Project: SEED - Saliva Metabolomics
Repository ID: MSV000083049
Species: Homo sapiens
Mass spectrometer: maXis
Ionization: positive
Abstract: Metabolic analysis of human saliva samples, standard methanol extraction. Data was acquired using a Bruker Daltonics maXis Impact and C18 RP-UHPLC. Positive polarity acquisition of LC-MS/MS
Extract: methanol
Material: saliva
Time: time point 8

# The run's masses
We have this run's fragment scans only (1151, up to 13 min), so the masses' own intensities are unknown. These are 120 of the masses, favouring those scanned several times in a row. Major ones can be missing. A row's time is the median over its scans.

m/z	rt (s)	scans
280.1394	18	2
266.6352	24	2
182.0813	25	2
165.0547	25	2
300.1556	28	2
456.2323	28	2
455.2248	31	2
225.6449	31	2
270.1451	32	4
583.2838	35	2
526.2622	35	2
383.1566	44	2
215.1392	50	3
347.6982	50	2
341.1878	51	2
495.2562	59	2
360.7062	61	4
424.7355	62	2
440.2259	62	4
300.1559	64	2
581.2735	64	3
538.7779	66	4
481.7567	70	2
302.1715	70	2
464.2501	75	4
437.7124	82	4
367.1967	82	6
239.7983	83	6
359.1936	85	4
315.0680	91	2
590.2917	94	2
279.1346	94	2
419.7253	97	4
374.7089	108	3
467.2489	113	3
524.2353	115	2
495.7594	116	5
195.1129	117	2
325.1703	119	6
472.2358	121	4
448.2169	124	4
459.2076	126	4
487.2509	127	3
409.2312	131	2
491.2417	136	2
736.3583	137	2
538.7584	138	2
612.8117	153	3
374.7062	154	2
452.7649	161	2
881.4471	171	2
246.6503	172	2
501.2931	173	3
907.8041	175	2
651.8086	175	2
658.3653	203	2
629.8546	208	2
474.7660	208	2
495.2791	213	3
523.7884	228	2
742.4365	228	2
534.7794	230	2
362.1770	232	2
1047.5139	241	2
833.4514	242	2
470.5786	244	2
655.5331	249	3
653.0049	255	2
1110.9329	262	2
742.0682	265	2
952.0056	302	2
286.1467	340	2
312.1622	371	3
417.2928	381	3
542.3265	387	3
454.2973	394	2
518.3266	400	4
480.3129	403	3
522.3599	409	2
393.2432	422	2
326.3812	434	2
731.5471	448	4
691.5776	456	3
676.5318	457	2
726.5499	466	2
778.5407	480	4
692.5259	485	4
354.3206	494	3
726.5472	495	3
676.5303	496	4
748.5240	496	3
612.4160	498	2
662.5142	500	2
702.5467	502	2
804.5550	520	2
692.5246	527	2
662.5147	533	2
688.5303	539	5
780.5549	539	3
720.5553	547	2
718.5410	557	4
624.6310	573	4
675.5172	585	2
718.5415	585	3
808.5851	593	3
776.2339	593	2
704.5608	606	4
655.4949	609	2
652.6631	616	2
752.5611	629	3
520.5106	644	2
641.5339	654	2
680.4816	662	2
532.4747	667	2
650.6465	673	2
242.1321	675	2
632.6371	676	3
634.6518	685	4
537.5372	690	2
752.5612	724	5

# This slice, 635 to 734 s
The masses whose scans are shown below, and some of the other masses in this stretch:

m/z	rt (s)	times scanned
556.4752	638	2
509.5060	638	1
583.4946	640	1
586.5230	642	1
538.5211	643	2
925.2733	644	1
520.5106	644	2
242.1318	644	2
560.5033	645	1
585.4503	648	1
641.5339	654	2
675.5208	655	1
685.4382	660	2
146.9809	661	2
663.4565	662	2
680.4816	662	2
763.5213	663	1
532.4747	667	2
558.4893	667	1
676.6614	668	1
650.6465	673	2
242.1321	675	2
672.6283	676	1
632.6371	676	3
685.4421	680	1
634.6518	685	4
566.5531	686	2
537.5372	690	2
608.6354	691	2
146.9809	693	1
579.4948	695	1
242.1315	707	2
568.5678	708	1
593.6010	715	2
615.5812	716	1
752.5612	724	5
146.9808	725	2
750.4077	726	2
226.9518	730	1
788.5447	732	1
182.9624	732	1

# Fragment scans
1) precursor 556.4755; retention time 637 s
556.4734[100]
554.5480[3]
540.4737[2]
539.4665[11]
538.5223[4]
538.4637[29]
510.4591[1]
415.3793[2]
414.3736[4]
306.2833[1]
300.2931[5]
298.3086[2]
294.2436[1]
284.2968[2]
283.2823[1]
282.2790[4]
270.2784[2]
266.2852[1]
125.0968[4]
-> Tentative composition C36H62NO3+.
Assigned peaks:
- 125.0968: C8H13O+
- 266.2852: C18H36N+
- 270.2784: C17H36NO+
- 282.2790: C18H36NO+
- 284.2968: C18H38NO+
- 294.2436: C18H32NO2+
- 298.3086: C19H40NO+
- 300.2931: C18H38NO2+
- 306.2833: C20H36NO+
- 414.3736: C28H48NO+
- 538.4637: C36H60NO2+
- 556.4734: precursor

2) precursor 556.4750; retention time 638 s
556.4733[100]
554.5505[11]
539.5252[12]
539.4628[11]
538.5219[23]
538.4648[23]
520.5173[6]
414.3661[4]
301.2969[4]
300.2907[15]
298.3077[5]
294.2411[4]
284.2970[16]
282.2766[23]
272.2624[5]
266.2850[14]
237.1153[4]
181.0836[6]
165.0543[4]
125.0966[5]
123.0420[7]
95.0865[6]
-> Mass differences fit H2O to 538.4648. Low-mass fragments fit 95.0865 C7H11+.

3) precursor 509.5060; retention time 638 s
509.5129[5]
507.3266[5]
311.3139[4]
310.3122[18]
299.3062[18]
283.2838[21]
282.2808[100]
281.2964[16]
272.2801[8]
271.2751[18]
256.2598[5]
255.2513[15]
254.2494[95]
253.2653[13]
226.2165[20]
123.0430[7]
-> Tentatively N-[2-(tetradecanoylamino)ethyl]hexadecanamide, CCCCCCCCCCCCCCCC(=O)NCCNC(=O)CCCCCCCCCCCCC or a related isomer (C32H64N2O2, [M+H]+).
Assigned peaks:
- 123.0430: C7H7O2+
- 226.2165: C14H28NO+
- 253.2653: C16H33N2+
- 254.2494: C16H32NO+
- 271.2751: C16H35N2O+
- 281.2964: C18H37N2+
- 282.2808: C18H36NO+
- 299.3062: C18H39N2O+
- 310.3122: C20H40NO+

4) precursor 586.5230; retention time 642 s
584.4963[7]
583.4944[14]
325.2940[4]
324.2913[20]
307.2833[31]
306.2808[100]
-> C38H68NO3+; most likely C38H67NO3 as [M+H]+. No structure assigned.
Structure candidates for C38H67NO3 [M+H]+, most likely first:
- CCCCCC=CCC=CCCCCCCCC(=O)NCCOC(=O)CCCCCCCC=CCC=CCCCCC (in silico), p=0.18
- CCCCCC=CCC=CCCCCCCCC(=O)N(CCO)C(=O)CCCCCCCC=CCC=CCCCCC, p=0.04
- none of these, p=0.78
Assigned peaks:
- 306.2808: C20H36NO+
- 324.2913: C20H38NO2+

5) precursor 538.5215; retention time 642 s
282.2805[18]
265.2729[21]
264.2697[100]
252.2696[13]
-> The fragments point to ceramide: Cer 18:1;O2/16:0, C34H67NO3, [M+H]+.
Assigned peaks:
- 252.2696: C17H34N+
- 264.2697: C18H34N+
- 282.2805: C18H36NO+

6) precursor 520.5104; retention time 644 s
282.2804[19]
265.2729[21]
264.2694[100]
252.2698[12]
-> Appears at about the same time as scan 5, and the two masses fit one molecule, C34H67NO3, as [M+H]+ there and [M+H-H2O]+ here. Lipid: Cer 18:1;O2/16:0 (C34H67NO3, [M+H-H2O]+).
Assigned peaks:
- 252.2698: C17H34N+
- 264.2694: C18H34N+
- 282.2804: C18H36NO+

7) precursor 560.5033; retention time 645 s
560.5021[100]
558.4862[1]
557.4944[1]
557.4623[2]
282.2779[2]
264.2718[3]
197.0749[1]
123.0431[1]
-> Appears at about the same time as scan 5, and the two masses fit one molecule, C34H67NO3, as [M+H]+ there and [M+Na]+ here. Probably Cer 34:1;O2, C34H67NO3, as [M+Na]+. This ion alone may not settle the call.
Assigned peaks:
- 264.2718: C18H34N+
- 282.2779: C18H36NO+
- 560.5021: precursor

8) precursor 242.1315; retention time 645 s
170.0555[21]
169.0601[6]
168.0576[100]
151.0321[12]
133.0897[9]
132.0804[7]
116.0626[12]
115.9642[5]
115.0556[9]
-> [M+H]+ of C13H20ClNO; best candidate, uncertain: threo-Dihydrobupropion, CC(NC(C)(C)C)C(O)c1cccc(Cl)c1.
Structure candidates for C13H20ClNO [M+H]+, most likely first:
- threo-Dihydrobupropion, CC(NC(C)(C)C)C(O)c1cccc(Cl)c1, p=0.54
- none of these, p=0.46
Assigned peaks:
- 115.0556: C9H7+
- 132.0804: C9H10N+
- 168.0576: C9H11ClN+

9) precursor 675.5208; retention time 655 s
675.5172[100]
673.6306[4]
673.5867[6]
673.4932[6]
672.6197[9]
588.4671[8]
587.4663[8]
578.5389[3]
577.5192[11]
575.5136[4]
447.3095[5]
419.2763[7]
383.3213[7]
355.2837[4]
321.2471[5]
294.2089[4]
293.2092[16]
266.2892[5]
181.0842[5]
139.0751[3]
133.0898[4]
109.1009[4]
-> Tentative composition C39H72NaO7+.
Assigned peaks:
- 181.0842: C8H14NaO3+
- 321.2471: C20H33O3+
- 383.3213: C23H43O4+
- 419.2763: C23H40NaO5+
- 447.3095: C25H44NaO5+
- 675.5172: precursor

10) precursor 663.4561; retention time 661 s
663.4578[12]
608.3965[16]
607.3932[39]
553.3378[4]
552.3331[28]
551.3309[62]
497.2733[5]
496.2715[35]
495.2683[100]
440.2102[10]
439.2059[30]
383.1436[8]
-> Putatively Tris(2,4-di-tert-butylphenyl)phosphate (C42H63O4P, [M+H]+): CC(C)(C)c1ccc(OP(=O)(Oc2ccc(C(C)(C)C)cc2C(C)(C)C)Oc2ccc(C(C)(C)C)cc2C(C)(C)C)c(C(C)(C)C)c1.
Assigned peaks:
- 383.1436: C22H24O4P+
- 439.2059: C26H32O4P+
- 495.2683: C30H40O4P+
- 551.3309: C34H48O4P+
- 607.3932: C38H56O4P+
- 663.4578: precursor

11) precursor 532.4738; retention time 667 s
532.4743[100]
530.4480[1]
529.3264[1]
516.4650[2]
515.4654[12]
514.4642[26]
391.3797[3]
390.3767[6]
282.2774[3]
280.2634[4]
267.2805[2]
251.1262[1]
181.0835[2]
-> Tentative composition C34H62NO3+.
Assigned peaks:
- 280.2634: C18H34NO+
- 282.2774: C18H36NO+
- 390.3767: C26H48NO+
- 514.4642: C34H60NO2+
- 532.4743: precursor

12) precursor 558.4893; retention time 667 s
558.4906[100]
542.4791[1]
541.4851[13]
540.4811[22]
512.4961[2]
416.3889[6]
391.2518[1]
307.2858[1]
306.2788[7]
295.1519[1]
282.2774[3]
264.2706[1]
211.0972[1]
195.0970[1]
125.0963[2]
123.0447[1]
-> Composition C36H64NO3+; not identified further.
Assigned peaks:
- 123.0447: C7H7O2+
- 125.0963: C8H13O+
- 264.2706: C18H34N+
- 282.2774: C18H36NO+
- 306.2788: C20H36NO+
- 416.3889: C28H50NO+
- 540.4811: C36H62NO2+
- 558.4906: precursor

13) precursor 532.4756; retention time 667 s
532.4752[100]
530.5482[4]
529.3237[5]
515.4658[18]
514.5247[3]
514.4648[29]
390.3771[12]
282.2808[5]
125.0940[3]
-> Tentative composition C34H62NO3+.
Assigned peaks:
- 282.2808: C18H36NO+
- 390.3771: C26H48NO+
- 514.4648: C34H60NO2+
- 532.4752: precursor

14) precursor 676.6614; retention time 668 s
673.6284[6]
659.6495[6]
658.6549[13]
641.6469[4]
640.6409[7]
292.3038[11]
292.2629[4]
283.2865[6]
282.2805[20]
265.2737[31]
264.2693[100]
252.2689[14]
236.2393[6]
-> Level 3: Cer 18:1;O2/26:1 | C44H85NO3 | [M+H]+.
Assigned peaks:
- 236.2393: C16H30N+
- 252.2689: C17H34N+
- 264.2693: C18H34N+
- 282.2805: C18H36NO+
- 292.2629: C19H34NO+
- 292.3038: C20H38N+
- 640.6409: C44H82NO+
- 658.6549: C44H84NO2+

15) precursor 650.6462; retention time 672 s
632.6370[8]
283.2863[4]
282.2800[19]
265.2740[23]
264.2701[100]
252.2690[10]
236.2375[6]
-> Lipid: Cer 18:1;O2/24:0 (C42H83NO3, [M+H]+). Double-bond positions are not determined.
Assigned peaks:
- 236.2375: C16H30N+
- 252.2690: C17H34N+
- 264.2701: C18H34N+
- 282.2800: C18H36NO+
- 632.6370: C42H82NO2+

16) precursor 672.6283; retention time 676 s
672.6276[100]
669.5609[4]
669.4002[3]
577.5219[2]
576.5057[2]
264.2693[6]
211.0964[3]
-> Comes out with scan 15, and the two masses fit one molecule, C42H83NO3, as [M+H]+ there and [M+Na]+ here. The ion is then C42H83NNaO3+.

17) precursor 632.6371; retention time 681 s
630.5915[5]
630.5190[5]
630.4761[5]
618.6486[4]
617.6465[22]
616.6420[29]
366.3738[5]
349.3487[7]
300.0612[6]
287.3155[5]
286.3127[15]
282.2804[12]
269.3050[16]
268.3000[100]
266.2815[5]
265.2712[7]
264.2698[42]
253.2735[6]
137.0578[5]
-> [M+H-H2O]+ of Cer 18:1;O2/24:0, C42H83NO3 (rule-based lipid annotation).
Assigned peaks:
- 264.2698: C18H34N+
- 268.3000: C18H38N+
- 282.2804: C18H36NO+
- 286.3127: C18H40NO+
- 349.3487: C24H45O+
- 366.3738: C24H48NO+

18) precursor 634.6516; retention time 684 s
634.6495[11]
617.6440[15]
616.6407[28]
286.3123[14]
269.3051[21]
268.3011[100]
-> Composition C42H84NO2+; not identified further.
Assigned peaks:
- 268.3011: C18H38N+
- 286.3123: C18H40NO+
- 616.6407: C42H82NO+
- 634.6495: precursor

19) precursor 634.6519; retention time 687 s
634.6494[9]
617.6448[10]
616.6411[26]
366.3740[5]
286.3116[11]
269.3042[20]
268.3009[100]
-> Tentative composition C42H84NO2+.
Assigned peaks:
- 268.3009: C18H38N+
- 286.3116: C18H40NO+
- 366.3740: C24H48NO+
- 616.6411: C42H82NO+
- 634.6494: precursor

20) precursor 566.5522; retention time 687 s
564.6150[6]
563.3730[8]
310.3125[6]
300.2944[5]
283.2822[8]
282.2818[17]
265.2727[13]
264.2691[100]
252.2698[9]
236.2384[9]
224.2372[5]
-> Level 3: Cer 18:1;O2/18:0 | C36H71NO3 | [M+H]+.
Assigned peaks:
- 224.2372: C15H30N+
- 236.2384: C16H30N+
- 252.2698: C17H34N+
- 264.2691: C18H34N+
- 282.2818: C18H36NO+
- 300.2944: C18H38NO2+
- 310.3125: C20H40NO+

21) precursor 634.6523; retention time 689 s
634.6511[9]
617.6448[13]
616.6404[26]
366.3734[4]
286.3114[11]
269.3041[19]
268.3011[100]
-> Composition C42H84NO2+; not identified further.
Assigned peaks:
- 268.3011: C18H38N+
- 286.3114: C18H40NO+
- 366.3734: C24H48NO+
- 616.6404: C42H82NO+
- 634.6511: precursor

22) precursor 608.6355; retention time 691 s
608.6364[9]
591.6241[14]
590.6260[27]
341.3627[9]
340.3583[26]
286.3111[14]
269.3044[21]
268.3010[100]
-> C40H82NO2+; most likely C40H81NO2 as [M+H]+. No structure assigned.
Structure candidates for C40H81NO2 [M+H]+, most likely first:
- N-[(2S,3R)-3-hydroxyoctadecan-2-yl]docosanamide, CCCCCCCCCCCCCCCCCCCCCC(=O)NC(C)C(O)CCCCCCCCCCCCCCC, p=0.22
- CCCCCCCCCCCCCCCCCCCCCC(=O)NC(CO)CCCCCCCCCCCCCCCC (in silico), p=0.03
- none of these, p=0.75
Assigned peaks:
- 268.3010: C18H38N+
- 286.3111: C18H40NO+
- 340.3583: C22H46NO+
- 590.6260: C40H80NO+
- 608.6364: precursor

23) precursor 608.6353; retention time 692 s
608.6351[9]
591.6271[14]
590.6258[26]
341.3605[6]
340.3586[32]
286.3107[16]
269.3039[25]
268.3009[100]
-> C40H82NO2+; most likely C40H81NO2 as [M+H]+. No structure assigned.
Assigned peaks:
- 268.3009: C18H38N+
- 286.3107: C18H40NO+
- 340.3586: C22H46NO+
- 590.6258: C40H80NO+
- 608.6351: precursor

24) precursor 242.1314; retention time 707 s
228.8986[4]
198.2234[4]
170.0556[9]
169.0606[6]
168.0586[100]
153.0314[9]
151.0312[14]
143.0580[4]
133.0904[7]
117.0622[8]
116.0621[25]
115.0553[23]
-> Likely threo-Dihydrobupropion, CC(NC(C)(C)C)C(O)c1cccc(Cl)c1 or a close isomer (C13H20ClNO, [M+H]+).
Structure candidates for C13H20ClNO [M+H]+, most likely first:
- threo-Dihydrobupropion, CC(NC(C)(C)C)C(O)c1cccc(Cl)c1, p=0.45
- none of these, p=0.55
Assigned peaks:
- 115.0553: C9H7+
- 168.0586: C9H11ClN+

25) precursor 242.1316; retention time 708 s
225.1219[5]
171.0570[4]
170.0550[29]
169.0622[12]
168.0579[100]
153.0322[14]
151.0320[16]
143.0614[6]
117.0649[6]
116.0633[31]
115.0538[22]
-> threo-Dihydrobupropion, CC(NC(C)(C)C)C(O)c1cccc(Cl)c1 or a close isomer (C13H20ClNO, [M+H]+).
Structure candidates for C13H20ClNO [M+H]+, most likely first:
- threo-Dihydrobupropion, CC(NC(C)(C)C)C(O)c1cccc(Cl)c1, p=0.48
- none of these, p=0.52
Assigned peaks:
- 115.0538: C9H7+
- 143.0614: C8H12Cl+
- 168.0579: C9H11ClN+

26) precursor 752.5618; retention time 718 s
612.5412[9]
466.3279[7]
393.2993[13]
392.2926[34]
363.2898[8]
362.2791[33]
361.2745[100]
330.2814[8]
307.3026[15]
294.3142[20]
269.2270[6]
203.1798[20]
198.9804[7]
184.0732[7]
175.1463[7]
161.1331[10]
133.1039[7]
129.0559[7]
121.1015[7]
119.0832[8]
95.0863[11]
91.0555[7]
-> Composition C43H79NO7P+; not identified further.
Assigned peaks:
- 91.0555: C7H7+
- 95.0863: C7H11+
- 121.1015: C9H13+
- 129.0559: C6H9O3+
- 161.1331: C12H17+
- 184.0732: C5H15NO4P+
- 198.9804: C7H4O5P+
- 203.1798: C15H23+
- 269.2270: C20H29+
- 294.3142: C20H40N+
- 307.3026: C21H39O+
- 330.2814: C22H36NO+
- 361.2745: C23H37O3+
- 363.2898: C23H39O3+
- 393.2993: C24H41O4+
- 466.3279: C23H49NO6P+
- 612.5412: C40H70NO3+

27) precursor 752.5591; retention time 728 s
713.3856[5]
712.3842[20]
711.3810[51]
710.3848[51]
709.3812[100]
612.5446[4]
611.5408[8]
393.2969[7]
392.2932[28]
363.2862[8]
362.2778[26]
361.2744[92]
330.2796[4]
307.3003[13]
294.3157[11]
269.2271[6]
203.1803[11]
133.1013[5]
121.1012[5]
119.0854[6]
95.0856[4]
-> Tentative composition C43H79NO7P+. Some main peaks are unassigned, so the spectrum may be mixed.

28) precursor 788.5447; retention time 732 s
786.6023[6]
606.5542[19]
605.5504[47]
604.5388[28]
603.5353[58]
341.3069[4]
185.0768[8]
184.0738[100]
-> [M+H]+ of PS 36:2, C42H78NO10P (rule-based lipid annotation).
Assigned peaks:
- 341.3069: C21H41O3+

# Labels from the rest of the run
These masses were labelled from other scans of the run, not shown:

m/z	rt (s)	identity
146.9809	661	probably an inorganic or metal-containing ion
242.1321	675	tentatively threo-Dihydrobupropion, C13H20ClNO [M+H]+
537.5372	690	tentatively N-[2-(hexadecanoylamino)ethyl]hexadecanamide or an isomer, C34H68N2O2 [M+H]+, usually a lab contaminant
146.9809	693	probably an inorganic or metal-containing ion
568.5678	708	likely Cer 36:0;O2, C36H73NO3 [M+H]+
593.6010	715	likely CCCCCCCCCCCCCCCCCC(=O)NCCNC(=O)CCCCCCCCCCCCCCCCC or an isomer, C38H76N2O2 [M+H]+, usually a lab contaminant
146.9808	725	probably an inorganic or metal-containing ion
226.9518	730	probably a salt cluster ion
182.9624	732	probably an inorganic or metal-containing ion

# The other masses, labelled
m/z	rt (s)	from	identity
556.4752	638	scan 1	tentatively C36H62NO3+
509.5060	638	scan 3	tentatively N-[2-(tetradecanoylamino)ethyl]hexadecanamide or an isomer, C32H64N2O2 [M+H]+, usually a lab contaminant
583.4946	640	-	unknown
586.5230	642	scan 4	probably C38H67NO3 [M+H]+
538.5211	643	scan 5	Cer 18:1;O2/16:0, C34H67NO3 [M+H]+
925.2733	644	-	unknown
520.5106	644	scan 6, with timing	probably [M+H-H2O]+ of the molecule that gives 538.5211 (Cer 18:1;O2/16:0)
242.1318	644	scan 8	tentatively threo-Dihydrobupropion, C13H20ClNO [M+H]+
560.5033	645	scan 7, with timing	probably [M+Na]+ of the molecule that gives 538.5211 (Cer 18:1;O2/16:0)
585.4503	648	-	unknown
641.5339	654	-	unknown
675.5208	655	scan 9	tentatively C39H72NaO7+
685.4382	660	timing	probably [M+Na]+ of the molecule that gives 663.4565 (putatively Tris(2,4-di-tert-butylphenyl)phosphate), usually a lab contaminant
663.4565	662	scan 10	putatively Tris(2,4-di-tert-butylphenyl)phosphate, C42H63O4P [M+H]+, usually a lab contaminant
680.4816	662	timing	probably [M+NH4]+ of the molecule that gives 663.4565 (putatively Tris(2,4-di-tert-butylphenyl)phosphate), usually a lab contaminant
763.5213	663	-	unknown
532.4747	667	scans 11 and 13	tentatively C34H62NO3+
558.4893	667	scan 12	C36H64NO3+
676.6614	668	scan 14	Cer 18:1;O2/26:1, C44H85NO3 [M+H]+
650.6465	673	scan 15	Cer 18:1;O2/24:0, C42H83NO3 [M+H]+
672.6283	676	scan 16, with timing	probably [M+Na]+ of the molecule that gives 650.6465 (Cer 18:1;O2/24:0)
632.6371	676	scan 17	Cer 18:1;O2/24:0, C42H83NO3 [M+H-H2O]+
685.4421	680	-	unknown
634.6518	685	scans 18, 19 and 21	C42H84NO2+
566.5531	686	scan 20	Cer 18:1;O2/18:0, C36H71NO3 [M+H]+
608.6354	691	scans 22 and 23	probably C40H81NO2 [M+H]+
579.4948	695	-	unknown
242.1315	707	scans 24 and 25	likely threo-Dihydrobupropion or an isomer, C13H20ClNO [M+H]+
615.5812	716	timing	probably [M+Na]+ of the molecule that gives 593.6010 (C38H76N2O2), usually a lab contaminant
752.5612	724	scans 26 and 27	C43H79NO7P+
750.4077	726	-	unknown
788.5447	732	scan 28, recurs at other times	PS 36:2, C42H78NO10P [M+H]+ (perhaps background, or a peak's tail)

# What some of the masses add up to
- At 643 s, 3 masses probably come from one molecule, Cer 18:1;O2/16:0 (C34H67NO3): 538.5211 [M+H]+, 560.5033 [M+Na]+ and 520.5106 [M+H-H2O]+.
- At 662 s, 3 masses probably come from one molecule, putatively Tris(2,4-di-tert-butylphenyl)phosphate (C42H63O4P), usually a lab contaminant: 663.4565 [M+H]+, 685.4382 [M+Na]+ and 680.4816 [M+NH4]+.
- At 673 s, 2 masses probably come from one molecule, Cer 18:1;O2/24:0 (C42H83NO3): 650.6465 [M+H]+ and 672.6283 [M+Na]+.
- At 715 s, 2 masses probably come from one molecule, likely CCCCCCCCCCCCCCCCCC(=O)NCCNC(=O)CCCCCCCCCCCCCCCCC or an isomer (C38H76N2O2), usually a lab contaminant: 593.6010 [M+H]+ and 615.5812 [M+Na]+.